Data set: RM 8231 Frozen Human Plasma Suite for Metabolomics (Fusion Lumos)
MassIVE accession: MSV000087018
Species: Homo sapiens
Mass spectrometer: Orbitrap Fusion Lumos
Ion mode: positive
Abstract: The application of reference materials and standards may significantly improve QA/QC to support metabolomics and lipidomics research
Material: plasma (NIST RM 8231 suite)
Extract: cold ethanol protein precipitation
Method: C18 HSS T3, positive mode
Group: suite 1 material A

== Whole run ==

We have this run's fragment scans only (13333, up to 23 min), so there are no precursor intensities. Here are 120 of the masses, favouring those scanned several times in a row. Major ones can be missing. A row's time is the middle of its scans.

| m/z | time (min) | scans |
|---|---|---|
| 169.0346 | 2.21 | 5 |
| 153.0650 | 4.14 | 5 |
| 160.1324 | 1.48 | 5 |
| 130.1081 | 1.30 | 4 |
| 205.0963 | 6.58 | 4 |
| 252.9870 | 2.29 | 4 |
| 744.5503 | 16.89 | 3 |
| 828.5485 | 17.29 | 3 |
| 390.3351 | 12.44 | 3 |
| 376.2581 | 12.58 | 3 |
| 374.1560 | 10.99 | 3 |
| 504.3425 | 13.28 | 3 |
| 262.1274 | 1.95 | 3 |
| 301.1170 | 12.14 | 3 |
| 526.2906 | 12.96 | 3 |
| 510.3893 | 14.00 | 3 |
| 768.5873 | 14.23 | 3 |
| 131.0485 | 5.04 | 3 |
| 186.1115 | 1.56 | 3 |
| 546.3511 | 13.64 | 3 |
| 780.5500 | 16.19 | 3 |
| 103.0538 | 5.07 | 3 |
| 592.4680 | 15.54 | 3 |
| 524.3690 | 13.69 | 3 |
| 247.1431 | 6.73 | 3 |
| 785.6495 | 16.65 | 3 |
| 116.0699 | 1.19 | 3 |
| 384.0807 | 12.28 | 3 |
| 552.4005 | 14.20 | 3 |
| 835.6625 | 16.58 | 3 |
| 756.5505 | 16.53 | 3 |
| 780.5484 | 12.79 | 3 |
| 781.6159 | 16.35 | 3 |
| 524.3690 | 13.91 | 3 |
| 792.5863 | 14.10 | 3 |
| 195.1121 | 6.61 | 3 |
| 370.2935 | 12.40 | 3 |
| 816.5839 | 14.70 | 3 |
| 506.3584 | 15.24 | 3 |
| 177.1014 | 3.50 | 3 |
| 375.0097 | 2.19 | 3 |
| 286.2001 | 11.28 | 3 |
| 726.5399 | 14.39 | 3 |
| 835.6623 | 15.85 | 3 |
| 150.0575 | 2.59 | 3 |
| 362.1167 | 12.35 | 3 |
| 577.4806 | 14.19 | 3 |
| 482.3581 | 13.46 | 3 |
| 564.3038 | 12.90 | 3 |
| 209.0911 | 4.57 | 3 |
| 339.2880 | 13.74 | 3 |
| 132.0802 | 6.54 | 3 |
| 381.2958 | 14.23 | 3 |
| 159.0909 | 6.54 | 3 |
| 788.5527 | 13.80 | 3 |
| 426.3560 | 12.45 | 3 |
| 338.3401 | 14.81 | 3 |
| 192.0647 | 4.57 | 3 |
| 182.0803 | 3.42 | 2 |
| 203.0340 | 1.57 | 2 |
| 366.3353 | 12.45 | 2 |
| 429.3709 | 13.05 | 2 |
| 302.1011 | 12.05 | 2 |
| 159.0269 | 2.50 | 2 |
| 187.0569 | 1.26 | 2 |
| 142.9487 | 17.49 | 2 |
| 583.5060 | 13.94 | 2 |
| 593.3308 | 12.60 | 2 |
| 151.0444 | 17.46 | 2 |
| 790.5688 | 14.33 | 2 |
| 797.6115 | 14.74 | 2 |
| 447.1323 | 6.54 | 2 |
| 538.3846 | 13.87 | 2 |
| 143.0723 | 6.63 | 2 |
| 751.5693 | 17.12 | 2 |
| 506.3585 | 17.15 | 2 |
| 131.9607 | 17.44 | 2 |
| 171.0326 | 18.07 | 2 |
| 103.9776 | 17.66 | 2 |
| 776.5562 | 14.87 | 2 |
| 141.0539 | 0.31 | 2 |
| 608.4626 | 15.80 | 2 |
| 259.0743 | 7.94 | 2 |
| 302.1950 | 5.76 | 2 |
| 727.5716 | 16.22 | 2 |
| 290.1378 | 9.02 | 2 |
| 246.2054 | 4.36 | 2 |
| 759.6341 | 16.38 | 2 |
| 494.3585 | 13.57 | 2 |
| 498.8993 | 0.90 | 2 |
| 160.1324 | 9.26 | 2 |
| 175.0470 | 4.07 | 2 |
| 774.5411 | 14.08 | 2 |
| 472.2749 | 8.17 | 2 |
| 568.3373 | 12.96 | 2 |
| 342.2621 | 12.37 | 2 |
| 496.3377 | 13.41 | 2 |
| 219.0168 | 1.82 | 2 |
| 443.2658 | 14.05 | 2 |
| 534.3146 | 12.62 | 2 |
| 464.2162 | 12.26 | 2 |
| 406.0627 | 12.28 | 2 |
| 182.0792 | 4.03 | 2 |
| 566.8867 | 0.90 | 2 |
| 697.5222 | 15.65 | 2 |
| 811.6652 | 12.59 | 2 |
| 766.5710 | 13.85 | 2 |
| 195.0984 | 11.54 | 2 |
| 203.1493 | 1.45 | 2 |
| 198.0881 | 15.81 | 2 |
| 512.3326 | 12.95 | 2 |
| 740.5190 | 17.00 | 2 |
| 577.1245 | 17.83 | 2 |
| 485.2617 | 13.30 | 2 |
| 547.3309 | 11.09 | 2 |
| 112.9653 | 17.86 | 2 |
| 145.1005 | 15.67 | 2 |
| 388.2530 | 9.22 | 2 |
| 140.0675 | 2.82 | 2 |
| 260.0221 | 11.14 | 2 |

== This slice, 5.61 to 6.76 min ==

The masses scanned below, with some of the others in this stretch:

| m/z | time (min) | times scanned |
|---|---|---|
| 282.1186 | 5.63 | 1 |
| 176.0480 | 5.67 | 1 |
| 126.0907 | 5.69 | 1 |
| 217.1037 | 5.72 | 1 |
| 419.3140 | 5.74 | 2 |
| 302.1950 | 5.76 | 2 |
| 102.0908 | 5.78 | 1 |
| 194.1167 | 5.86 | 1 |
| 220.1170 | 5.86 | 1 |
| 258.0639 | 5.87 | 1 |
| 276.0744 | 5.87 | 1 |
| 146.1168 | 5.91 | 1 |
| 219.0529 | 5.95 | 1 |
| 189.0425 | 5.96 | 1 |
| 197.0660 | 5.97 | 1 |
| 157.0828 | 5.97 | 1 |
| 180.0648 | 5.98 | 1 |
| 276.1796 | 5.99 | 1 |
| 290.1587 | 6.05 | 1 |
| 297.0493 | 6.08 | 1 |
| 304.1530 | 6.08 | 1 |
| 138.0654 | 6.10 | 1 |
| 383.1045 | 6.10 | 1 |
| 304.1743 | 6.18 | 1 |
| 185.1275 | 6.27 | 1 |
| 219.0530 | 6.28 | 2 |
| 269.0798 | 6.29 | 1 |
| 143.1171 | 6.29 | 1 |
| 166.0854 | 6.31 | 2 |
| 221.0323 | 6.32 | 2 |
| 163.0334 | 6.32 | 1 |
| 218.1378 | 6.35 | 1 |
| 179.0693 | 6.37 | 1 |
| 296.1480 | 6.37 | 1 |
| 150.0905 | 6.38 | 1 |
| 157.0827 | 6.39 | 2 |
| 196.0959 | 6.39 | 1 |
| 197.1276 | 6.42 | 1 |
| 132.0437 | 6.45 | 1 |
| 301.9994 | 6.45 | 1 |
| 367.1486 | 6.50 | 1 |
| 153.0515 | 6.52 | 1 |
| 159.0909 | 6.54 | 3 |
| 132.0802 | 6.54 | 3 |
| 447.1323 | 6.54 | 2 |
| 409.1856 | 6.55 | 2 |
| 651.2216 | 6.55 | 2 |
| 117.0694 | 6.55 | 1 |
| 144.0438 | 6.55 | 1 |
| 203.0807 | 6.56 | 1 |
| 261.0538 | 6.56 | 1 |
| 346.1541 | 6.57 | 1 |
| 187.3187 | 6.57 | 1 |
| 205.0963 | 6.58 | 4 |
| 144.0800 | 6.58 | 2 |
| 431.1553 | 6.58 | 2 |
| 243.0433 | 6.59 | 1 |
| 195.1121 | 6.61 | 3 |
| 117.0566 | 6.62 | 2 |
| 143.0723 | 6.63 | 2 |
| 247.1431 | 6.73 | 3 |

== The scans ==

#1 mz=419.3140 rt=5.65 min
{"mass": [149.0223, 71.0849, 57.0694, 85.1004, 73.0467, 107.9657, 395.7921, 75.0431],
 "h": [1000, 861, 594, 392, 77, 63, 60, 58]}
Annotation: Ion C26H43O4+; neutral C26H42O4, RDBE 6; structure open.
Assigned peaks: 57.0694 = C4H9+; 71.0849 = C5H11+; 75.0431 = C3H7O2+; 85.1004 = C6H13+; 149.0223 = C8H5O3+

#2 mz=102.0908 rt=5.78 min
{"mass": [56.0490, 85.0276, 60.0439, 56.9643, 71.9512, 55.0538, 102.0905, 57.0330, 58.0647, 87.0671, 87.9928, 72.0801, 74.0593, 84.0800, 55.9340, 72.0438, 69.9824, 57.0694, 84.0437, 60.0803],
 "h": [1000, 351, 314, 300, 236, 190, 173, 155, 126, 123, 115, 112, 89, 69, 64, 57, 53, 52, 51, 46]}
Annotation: Composition C5H12NO+; not identified further. May be an in-source fragment. Confidence 1.00.
Assigned peaks: 55.0538 = C4H7+ (CH5NO lost); 56.0490 = C3H6N+ (C2H6O lost); 57.0330 = C3H5O+ (C2H7N lost); 57.0694 = C4H9+ (CH3NO lost); 58.0647 = C3H8N+ (C2H4O lost); 60.0439 = C2H6NO+ (C3H6 lost); 60.0803 = C3H10N+ (C2H2O lost); 72.0438 = C3H6NO+ (C2H6 lost); 72.0801 = C4H10N+ (CH2O lost); 74.0593 = C3H8NO+ (C2H4 lost); 84.0800 = C5H10N+ (H2O lost); 102.0905 = C5H12NO+ precursor

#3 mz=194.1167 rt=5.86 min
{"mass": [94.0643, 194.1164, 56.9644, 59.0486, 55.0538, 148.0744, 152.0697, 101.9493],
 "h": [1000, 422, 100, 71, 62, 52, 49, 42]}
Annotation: Composition C11H16NO2+; not identified further. Confidence 0.99.
Assigned peaks: 55.0538 = C4H7+; 59.0486 = C3H7O+; 94.0643 = C6H8N+; 148.0744 = C9H10NO+ (C2H6O lost); 152.0697 = C8H10NO2+ (C3H6 lost); 194.1164 = C11H16NO2+ precursor

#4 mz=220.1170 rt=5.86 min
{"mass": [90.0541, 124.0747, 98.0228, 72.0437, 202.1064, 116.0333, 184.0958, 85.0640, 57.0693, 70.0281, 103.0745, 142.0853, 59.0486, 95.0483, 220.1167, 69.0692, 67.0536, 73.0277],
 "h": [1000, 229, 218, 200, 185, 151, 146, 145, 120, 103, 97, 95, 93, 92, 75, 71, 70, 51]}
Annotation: [M+H]+ of pantothenic acid (C9H17NO5); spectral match. CC(C)(CO)C(O)C(=O)NCCC(=O)O Isomers are not excluded.
Assigned peaks: 57.0693 = C4H9+; 59.0486 = C3H7O+; 67.0536 = C5H7+; 69.0692 = C5H9+; 70.0281 = C3H4NO+; 72.0437 = C3H6NO+; 73.0277 = C3H5O2+; 85.0640 = C5H9O+; 90.0541 = C3H8NO2+; 95.0483 = C6H7O+; 98.0228 = C4H4NO2+; 103.0745 = C5H11O2+ (*C(O)C(C)(C)CO); 116.0333 = C4H6NO3+ (*C(=O)NCCC(=O)O); 124.0747 = C7H10NO+; 142.0853 = C7H12NO2+ (C2H6O3 lost); 184.0958 = C9H14NO3+ (2 H2O lost); 202.1064 = C9H16NO4+ (H2O lost); 220.1167 = C9H18NO5+ precursor

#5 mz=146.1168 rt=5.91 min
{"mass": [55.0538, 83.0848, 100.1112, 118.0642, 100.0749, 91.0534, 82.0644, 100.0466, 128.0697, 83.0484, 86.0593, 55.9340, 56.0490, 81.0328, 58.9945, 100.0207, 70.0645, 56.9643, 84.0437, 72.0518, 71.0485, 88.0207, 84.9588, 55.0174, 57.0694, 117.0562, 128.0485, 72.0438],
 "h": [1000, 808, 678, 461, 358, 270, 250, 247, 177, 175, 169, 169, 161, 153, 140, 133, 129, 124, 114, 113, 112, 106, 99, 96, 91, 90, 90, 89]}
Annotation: Composition C7H16NO2+; not identified further. Confidence 1.00.
Assigned peaks: 55.0174 = C3H3O+; 55.0538 = C4H7+ (C3H9NO2 lost); 56.0490 = C3H6N+ (C4H10O2 lost); 57.0694 = C4H9+ (C3H7NO2 lost); 70.0645 = C4H8N+ (C3H8O2 lost); 71.0485 = C4H7O+ (C3H9NO lost); 72.0438 = C3H6NO+ (C4H10O lost); 82.0644 = C5H8N+; 83.0484 = C5H7O+; 83.0848 = C6H11+ (CH5NO2 lost); 84.0437 = C4H6NO+; 86.0593 = C4H8NO+ (C3H8O lost); 100.0749 = C5H10NO+ (C2H6O lost); 100.1112 = C6H14N+ (CH2O2 lost)

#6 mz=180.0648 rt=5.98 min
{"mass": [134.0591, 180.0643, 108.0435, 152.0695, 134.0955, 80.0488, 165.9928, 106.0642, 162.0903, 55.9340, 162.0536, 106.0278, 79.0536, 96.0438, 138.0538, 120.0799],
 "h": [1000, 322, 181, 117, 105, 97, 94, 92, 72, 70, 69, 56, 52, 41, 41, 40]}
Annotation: Composition C9H10NO3+; not identified further. Confidence 0.99.
Assigned peaks: 79.0536 = C6H7+; 80.0488 = C5H6N+; 96.0438 = C5H6NO+ (C4H4O2 lost); 106.0278 = C6H4NO+ (C3H6O2 lost); 106.0642 = C7H8N+ (C2H2O3 lost); 108.0435 = C6H6NO+ (C3H4O2 lost); 134.0591 = C8H8NO+ (CH2O2 lost); 138.0538 = C7H8NO2+ (C2H2O lost); 152.0695 = C8H10NO2+ (CO lost); 162.0536 = C9H8NO2+ (H2O lost); 180.0643 = C9H10NO3+ precursor
Chance of each structure for C9H9NO3 [M+H]+: CC1C(=O)OCc2ccc(C=O)n21: 26%; other: 74%

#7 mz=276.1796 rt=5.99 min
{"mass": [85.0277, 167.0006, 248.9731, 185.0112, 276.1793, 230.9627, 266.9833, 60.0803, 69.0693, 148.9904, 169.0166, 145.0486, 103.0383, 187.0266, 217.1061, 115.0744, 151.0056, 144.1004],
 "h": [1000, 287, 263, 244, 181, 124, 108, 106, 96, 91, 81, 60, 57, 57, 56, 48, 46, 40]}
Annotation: Level 3: CAR 6:0;O | C13H25NO5 | [M+H]+. The places of the oxygens and of any double bond are not determined.
Assigned peaks: 60.0803 = C3H10N+; 69.0693 = C5H9+; 85.0277 = C4H5O2+; 103.0383 = C4H7O3+; 115.0744 = C6H11O2+; 144.1004 = C7H14NO2+; 145.0486 = C6H9O4+; 217.1061 = C10H17O5+ (C3H9N lost); 276.1793 = C13H26NO5+ precursor

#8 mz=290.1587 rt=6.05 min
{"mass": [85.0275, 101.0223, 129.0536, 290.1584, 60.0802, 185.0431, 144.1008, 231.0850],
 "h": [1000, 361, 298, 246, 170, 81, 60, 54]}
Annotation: Lipid: CAR 6:1;O2 (C13H23NO6, [M+H]+). The places of the oxygens and of any double bond are not determined.
Assigned peaks: 60.0802 = C3H10N+; 85.0275 = C4H5O2+; 101.0223 = C4H5O3+; 129.0536 = C6H9O3+; 144.1008 = C7H14NO2+; 231.0850 = C10H15O6+ (C3H9N lost); 290.1584 = C13H24NO6+ precursor

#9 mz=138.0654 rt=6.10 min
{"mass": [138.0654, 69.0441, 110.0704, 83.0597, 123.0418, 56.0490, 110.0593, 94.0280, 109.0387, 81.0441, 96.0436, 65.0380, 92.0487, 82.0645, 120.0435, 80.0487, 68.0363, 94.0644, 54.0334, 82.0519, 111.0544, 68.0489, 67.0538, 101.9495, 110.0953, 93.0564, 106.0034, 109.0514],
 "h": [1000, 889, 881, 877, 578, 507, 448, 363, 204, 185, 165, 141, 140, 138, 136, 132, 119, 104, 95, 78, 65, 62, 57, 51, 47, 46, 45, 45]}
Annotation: Ion C6H8N3O+, likely [M+H]+ of C6H7N3O; structure open. Confidence 0.95.
Assigned peaks: 54.0334 = C3H4N+ (C3H4N2O lost); 56.0490 = C3H6N+ (C3H2N2O lost); 65.0380 = C5H5+ (CH3N3O lost); 67.0538 = C5H7+ (CHN3O lost); 68.0489 = C4H6N+ (C2H2N2O lost); 69.0441 = C3H5N2+ (C3H3NO lost); 80.0487 = C5H6N+ (CH2N2O lost); 81.0441 = C4H5N2+ (C2H3NO lost); 82.0645 = C5H8N+ (CN2O lost); 83.0597 = C4H7N2+ (C2HNO lost); 94.0280 = C5H4NO+ (CH4N2 lost); 96.0436 = C5H6NO+ (CH2N2 lost); 109.0387 = C5H5N2O+ (CH3N lost); 110.0704 = C5H8N3+ (CO lost); 111.0544 = C5H7N2O+ (HCN lost); 123.0418 = C5H5N3O+•; 138.0654 = C6H8N3O+ precursor

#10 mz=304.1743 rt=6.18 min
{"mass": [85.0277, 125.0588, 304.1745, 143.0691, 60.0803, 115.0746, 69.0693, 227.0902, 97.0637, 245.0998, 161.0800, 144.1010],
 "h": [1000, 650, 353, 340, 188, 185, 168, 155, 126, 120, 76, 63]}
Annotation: Fragments are those of a acylcarnitine. Mass fits CAR 7:1;O2, C14H25NO6, as [M+H]+. The places of the oxygens and of any double bond are not determined.
Assigned peaks: 60.0803 = C3H10N+; 69.0693 = C5H9+; 85.0277 = C4H5O2+; 97.0637 = C6H9O+; 115.0746 = C6H11O2+; 125.0588 = C7H9O2+; 143.0691 = C7H11O3+; 144.1010 = C7H14NO2+; 161.0800 = C7H13O4+; 227.0902 = C11H15O5+; 245.0998 = C11H17O6+ (C3H9N lost); 304.1745 = C14H26NO6+ precursor

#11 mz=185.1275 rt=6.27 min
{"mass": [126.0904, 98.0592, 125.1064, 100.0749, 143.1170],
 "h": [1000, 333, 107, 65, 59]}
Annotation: Composition C9H17N2O2+; not identified further. Confidence 1.00. Likely class: Pyrrolidines.
Assigned peaks: 98.0592 = C5H8NO+ (C4H9NO lost); 100.0749 = C5H10NO+ (C4H7NO lost); 125.1064 = C7H13N2+ (C2H4O2 lost); 126.0904 = C7H12NO+ (C2H5NO lost); 143.1170 = C7H15N2O+ (C2H2O lost)

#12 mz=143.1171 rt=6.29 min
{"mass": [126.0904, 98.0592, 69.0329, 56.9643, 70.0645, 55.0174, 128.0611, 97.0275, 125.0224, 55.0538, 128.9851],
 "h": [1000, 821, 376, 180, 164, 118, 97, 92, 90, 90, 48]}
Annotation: Composition C7H15N2O+; not identified further. Confidence 1.00.
Assigned peaks: 55.0174 = C3H3O+ (C4H12N2 lost); 55.0538 = C4H7+ (C3H8N2O lost); 69.0329 = C4H5O+ (C3H10N2 lost); 70.0645 = C4H8N+ (C3H7NO lost); 98.0592 = C5H8NO+ (C2H7N lost); 126.0904 = C7H12NO+ (NH3 lost)

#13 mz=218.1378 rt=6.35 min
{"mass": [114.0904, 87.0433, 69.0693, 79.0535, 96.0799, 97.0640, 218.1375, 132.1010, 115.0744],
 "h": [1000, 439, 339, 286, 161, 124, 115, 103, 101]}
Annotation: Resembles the [M+H]+ spectrum of 6-Acetamidohexanoic acid (CC(=O)NCCCCCC(=O)O, m/z 174.1125); the precursor differs by +C2H4O. (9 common, 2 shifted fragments) That gives C10H19NO4 ([M+H]+). The scaffold is a hypothesis.
Assigned peaks: 69.0693 = C5H9+; 79.0535 = C6H7+; 87.0433 = C4H7O2+; 96.0799 = C6H10N+; 97.0640 = C6H9O+; 114.0904 = C6H12NO+; 115.0744 = C6H11O2+; 218.1375 = C10H20NO4+ precursor

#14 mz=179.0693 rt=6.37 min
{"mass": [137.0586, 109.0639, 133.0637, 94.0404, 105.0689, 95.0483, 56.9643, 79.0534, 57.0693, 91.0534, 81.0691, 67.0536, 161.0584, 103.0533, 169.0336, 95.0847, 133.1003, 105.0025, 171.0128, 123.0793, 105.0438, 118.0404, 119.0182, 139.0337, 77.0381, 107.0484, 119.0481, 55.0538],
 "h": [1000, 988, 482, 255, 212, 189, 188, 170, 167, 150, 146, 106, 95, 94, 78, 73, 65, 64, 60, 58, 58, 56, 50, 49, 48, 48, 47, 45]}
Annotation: Ion C10H11O3+, likely [M+H]+ of C10H10O3; structure open. Confidence 0.87.
Assigned peaks: 55.0538 = C4H7+; 67.0536 = C5H7+; 77.0381 = C6H5+; 79.0534 = C6H7+; 81.0691 = C6H9+ (C4H2O3 lost); 91.0534 = C7H7+ (C3H4O3 lost); 94.0404 = C6H6O+•; 95.0483 = C6H7O+ (C4H4O2 lost); 95.0847 = C7H11+ (C3O3 lost); 103.0533 = C8H7+ (C2H4O3 lost); 105.0689 = C8H9+ (C2H2O3 lost); 107.0484 = C7H7O+ (C3H4O2 lost); 109.0639 = C7H9O+ (C3H2O2 lost); 119.0481 = C8H7O+ (C2H4O2 lost); 123.0793 = C8H11O+ (C2O2 lost); 133.0637 = C9H9O+ (CH2O2 lost); 137.0586 = C8H9O2+ (C2H2O lost); 161.0584 = C10H9O2+ (H2O lost)

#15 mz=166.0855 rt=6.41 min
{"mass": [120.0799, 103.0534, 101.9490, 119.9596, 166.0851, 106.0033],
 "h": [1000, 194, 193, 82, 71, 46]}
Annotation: Formula C9H11NO2, ion [M+H]+. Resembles Phenylalanine (NC(Cc1ccccc1)C(=O)O) but not peak for peak; possibly an isomer.
Assigned peaks: 103.0534 = C8H7+ (CH5NO2 lost); 120.0799 = C8H10N+ (CH2O2 lost); 166.0851 = C9H12NO2+ precursor

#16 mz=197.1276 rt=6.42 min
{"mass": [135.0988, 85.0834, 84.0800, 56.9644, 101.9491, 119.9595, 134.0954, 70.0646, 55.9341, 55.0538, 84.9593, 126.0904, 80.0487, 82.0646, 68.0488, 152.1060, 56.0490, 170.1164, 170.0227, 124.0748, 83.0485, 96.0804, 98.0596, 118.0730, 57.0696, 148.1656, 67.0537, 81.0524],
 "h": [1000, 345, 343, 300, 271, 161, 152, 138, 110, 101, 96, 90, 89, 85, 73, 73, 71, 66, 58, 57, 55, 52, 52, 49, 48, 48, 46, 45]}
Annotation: Best ion formula, uncertain: C10H17N2O2+. Much of the strong signal is not assigned to this ion.

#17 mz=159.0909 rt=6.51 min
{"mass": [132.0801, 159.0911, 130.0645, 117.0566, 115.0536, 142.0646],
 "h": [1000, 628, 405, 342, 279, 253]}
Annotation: Composition C10H11N2+; not identified further. Confidence 1.00.
Assigned peaks: 115.0536 = C9H7+ (CH4N2 lost); 117.0566 = C8H7N+•; 130.0645 = C9H8N+ (CH3N lost); 132.0801 = C9H10N+ (HCN lost); 142.0646 = C10H8N+ (NH3 lost); 159.0911 = C10H11N2+ precursor

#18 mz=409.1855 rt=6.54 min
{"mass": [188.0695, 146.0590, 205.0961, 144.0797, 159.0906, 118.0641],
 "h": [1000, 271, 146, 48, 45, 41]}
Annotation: Composition C22H25N4O4+; not identified further. Confidence 0.99.
Assigned peaks: 118.0641 = C8H8N+; 144.0797 = C10H10N+; 146.0590 = C9H8NO+; 159.0906 = C10H11N2+; 188.0695 = C11H10NO2+; 205.0961 = C11H13N2O2+

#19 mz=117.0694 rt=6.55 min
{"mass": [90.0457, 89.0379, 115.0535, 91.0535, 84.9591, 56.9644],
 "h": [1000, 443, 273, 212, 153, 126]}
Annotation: Composition C9H9+; not identified further. Confidence 1.00.
Assigned peaks: 89.0379 = C7H5+ (C2H4 lost); 90.0457 = C7H6+•; 91.0535 = C7H7+ (C2H2 lost)

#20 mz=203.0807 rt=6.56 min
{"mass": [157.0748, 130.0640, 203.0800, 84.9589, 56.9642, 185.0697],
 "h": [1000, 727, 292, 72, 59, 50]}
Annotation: Composition C11H11N2O2+; not identified further. Confidence 1.00.
Assigned peaks: 130.0640 = C9H8N+ (C2H3NO2 lost); 157.0748 = C10H9N2+ (CH2O2 lost); 185.0697 = C11H9N2O+ (H2O lost); 203.0800 = C11H11N2O2+ precursor

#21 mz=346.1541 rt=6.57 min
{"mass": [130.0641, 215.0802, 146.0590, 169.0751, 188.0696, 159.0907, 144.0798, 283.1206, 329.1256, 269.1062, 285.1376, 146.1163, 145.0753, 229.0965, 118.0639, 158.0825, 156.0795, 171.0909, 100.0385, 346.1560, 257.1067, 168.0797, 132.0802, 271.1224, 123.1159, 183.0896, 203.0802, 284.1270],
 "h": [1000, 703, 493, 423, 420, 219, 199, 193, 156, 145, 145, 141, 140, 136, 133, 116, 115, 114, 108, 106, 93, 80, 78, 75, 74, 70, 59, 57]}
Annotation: Ion C21H20N3O2+, likely [M+H]+ of C21H19N3O2; structure open. Confidence 0.98.
Assigned peaks: 100.0385 = C4H6NO2+; 118.0639 = C8H8N+; 130.0641 = C9H8N+; 132.0802 = C9H10N+; 144.0798 = C10H10N+; 145.0753 = C9H9N2+; 146.0590 = C9H8NO+; 156.0795 = C11H10N+; 158.0825 = C10H10N2+•; 159.0907 = C10H11N2+; 168.0797 = C12H10N+; 169.0751 = C11H9N2+; 171.0909 = C11H11N2+; 183.0896 = C12H11N2+; 188.0696 = C11H10NO2+; 203.0802 = C11H11N2O2+; 215.0802 = C12H11N2O2+; 269.1062 = C19H13N2+ (C2H7NO2 lost); 283.1206 = C20H15N2+ (CH5NO2 lost); 329.1256 = C21H17N2O2+ (NH3 lost); 346.1560 = C21H20N3O2+ precursor
Chance of each structure for C21H19N3O2 [M+H]+: O=C(O)C1Cc2c([nH]c3ccccc23)C(Cc2c[nH]c3ccccc23)N1: 48%; other: 52%

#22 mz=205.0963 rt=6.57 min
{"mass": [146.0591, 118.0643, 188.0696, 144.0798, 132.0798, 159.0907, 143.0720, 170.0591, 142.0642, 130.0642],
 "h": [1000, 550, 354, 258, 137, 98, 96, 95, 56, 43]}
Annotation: [M+H]+ of Tryptophan (C11H12N2O2); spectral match. NC(Cc1c[nH]c2ccccc12)C(=O)O.
Assigned peaks: 118.0643 = C8H8N+ (*c1c[nH]c2ccccc12); 130.0642 = C9H8N+ indolylmethyl (quinolinium); 132.0798 = C9H10N+ (*Cc1c[nH]c2ccccc12); 142.0642 = C10H8N+ (CH5NO2 lost); 144.0798 = C10H10N+ (CH3NO2 lost); 146.0591 = C9H8NO+ (C2H5NO lost); 159.0907 = C10H11N2+ tryptophan immonium; 170.0591 = C11H8NO+ (H2O + NH3 lost); 188.0696 = C11H10NO2+ (NH3 lost)

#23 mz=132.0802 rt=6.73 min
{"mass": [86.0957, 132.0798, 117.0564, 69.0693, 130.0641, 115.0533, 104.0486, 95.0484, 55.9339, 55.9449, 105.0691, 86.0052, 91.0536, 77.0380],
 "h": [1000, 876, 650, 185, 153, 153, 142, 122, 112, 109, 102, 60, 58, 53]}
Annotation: Composition C9H10N+; not identified further.

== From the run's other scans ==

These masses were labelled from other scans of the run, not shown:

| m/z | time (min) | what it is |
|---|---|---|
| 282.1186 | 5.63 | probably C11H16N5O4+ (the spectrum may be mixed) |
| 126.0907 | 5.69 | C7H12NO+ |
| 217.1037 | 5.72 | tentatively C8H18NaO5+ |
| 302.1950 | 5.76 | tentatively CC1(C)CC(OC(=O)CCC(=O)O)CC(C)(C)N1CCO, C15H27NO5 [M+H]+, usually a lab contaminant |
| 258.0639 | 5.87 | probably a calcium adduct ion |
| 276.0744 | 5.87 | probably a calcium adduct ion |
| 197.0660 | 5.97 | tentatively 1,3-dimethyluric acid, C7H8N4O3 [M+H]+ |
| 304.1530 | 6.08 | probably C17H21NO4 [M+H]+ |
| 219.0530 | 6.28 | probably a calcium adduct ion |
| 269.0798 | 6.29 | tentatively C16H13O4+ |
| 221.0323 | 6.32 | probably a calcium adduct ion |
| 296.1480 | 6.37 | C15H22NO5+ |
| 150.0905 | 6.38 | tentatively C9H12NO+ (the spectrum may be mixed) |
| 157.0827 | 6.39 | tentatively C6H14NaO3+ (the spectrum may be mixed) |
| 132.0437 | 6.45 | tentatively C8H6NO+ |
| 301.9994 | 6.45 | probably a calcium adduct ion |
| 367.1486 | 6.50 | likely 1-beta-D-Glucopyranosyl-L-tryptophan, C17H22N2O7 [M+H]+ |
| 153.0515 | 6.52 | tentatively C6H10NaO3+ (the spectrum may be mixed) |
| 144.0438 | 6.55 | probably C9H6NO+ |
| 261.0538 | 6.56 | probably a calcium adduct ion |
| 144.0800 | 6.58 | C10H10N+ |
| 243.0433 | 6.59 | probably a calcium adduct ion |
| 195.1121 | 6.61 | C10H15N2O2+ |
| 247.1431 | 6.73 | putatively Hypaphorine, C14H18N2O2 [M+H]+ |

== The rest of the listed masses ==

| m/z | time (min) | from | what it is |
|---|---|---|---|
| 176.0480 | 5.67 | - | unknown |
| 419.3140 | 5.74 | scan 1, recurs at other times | C26H43O4+ (perhaps background, or a peak's tail) |
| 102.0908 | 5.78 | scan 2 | C5H12NO+ |
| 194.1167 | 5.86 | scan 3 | C11H16NO2+ |
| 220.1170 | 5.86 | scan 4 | putatively pantothenic acid, C9H17NO5 [M+H]+ |
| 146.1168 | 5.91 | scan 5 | C7H16NO2+ |
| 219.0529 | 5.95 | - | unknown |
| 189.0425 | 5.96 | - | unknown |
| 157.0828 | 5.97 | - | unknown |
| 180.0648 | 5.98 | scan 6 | C9H10NO3+ |
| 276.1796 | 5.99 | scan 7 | CAR 6:0;O, C13H25NO5 [M+H]+ |
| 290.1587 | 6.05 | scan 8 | CAR 6:1;O2, C13H23NO6 [M+H]+ |
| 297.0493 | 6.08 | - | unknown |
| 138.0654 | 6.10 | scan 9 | probably C6H7N3O [M+H]+ |
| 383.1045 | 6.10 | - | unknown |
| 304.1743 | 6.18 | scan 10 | CAR 7:1;O2, C14H25NO6 [M+H]+ |
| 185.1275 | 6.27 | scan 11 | C9H17N2O2+ |
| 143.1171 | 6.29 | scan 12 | C7H15N2O+ |
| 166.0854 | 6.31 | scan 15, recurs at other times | tentatively Phenylalanine or an isomer, C9H11NO2 [M+H]+ (perhaps background, or a peak's tail) |
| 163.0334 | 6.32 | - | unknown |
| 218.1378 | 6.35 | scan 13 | probably C10H19NO4 [M+H]+ |
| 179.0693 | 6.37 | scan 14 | probably C10H10O3 [M+H]+ |
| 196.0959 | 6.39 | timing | probably [M+NH4]+ of the molecule that gives 179.0693 (C10H10O3) |
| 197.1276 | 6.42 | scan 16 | tentatively C10H17N2O2+ (the spectrum may be mixed) |
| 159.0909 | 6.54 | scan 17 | C10H11N2+ |
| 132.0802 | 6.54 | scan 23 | probably C9H10N+ |
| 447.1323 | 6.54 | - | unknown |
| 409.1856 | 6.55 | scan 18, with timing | probably [2M+H]+ of the molecule that gives 205.0963 (putatively Tryptophan) |
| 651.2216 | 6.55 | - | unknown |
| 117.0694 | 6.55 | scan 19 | C9H9+ |
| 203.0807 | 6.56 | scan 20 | C11H11N2O2+ |
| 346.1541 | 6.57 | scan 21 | probably C21H19N3O2 [M+H]+ |
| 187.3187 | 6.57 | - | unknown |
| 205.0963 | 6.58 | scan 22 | putatively Tryptophan, C11H12N2O2 [M+H]+ |
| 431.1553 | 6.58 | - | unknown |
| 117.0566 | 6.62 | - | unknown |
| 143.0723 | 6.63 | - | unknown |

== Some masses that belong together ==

- At 6.37 min, 2 masses probably come from one molecule, C10H10O3: 179.0693 [M+H]+ and 196.0959 [M+NH4]+.
- At 6.58 min, 2 masses probably come from one molecule, putatively Tryptophan (C11H12N2O2): 205.0963 [M+H]+ and 409.1856 [2M+H]+.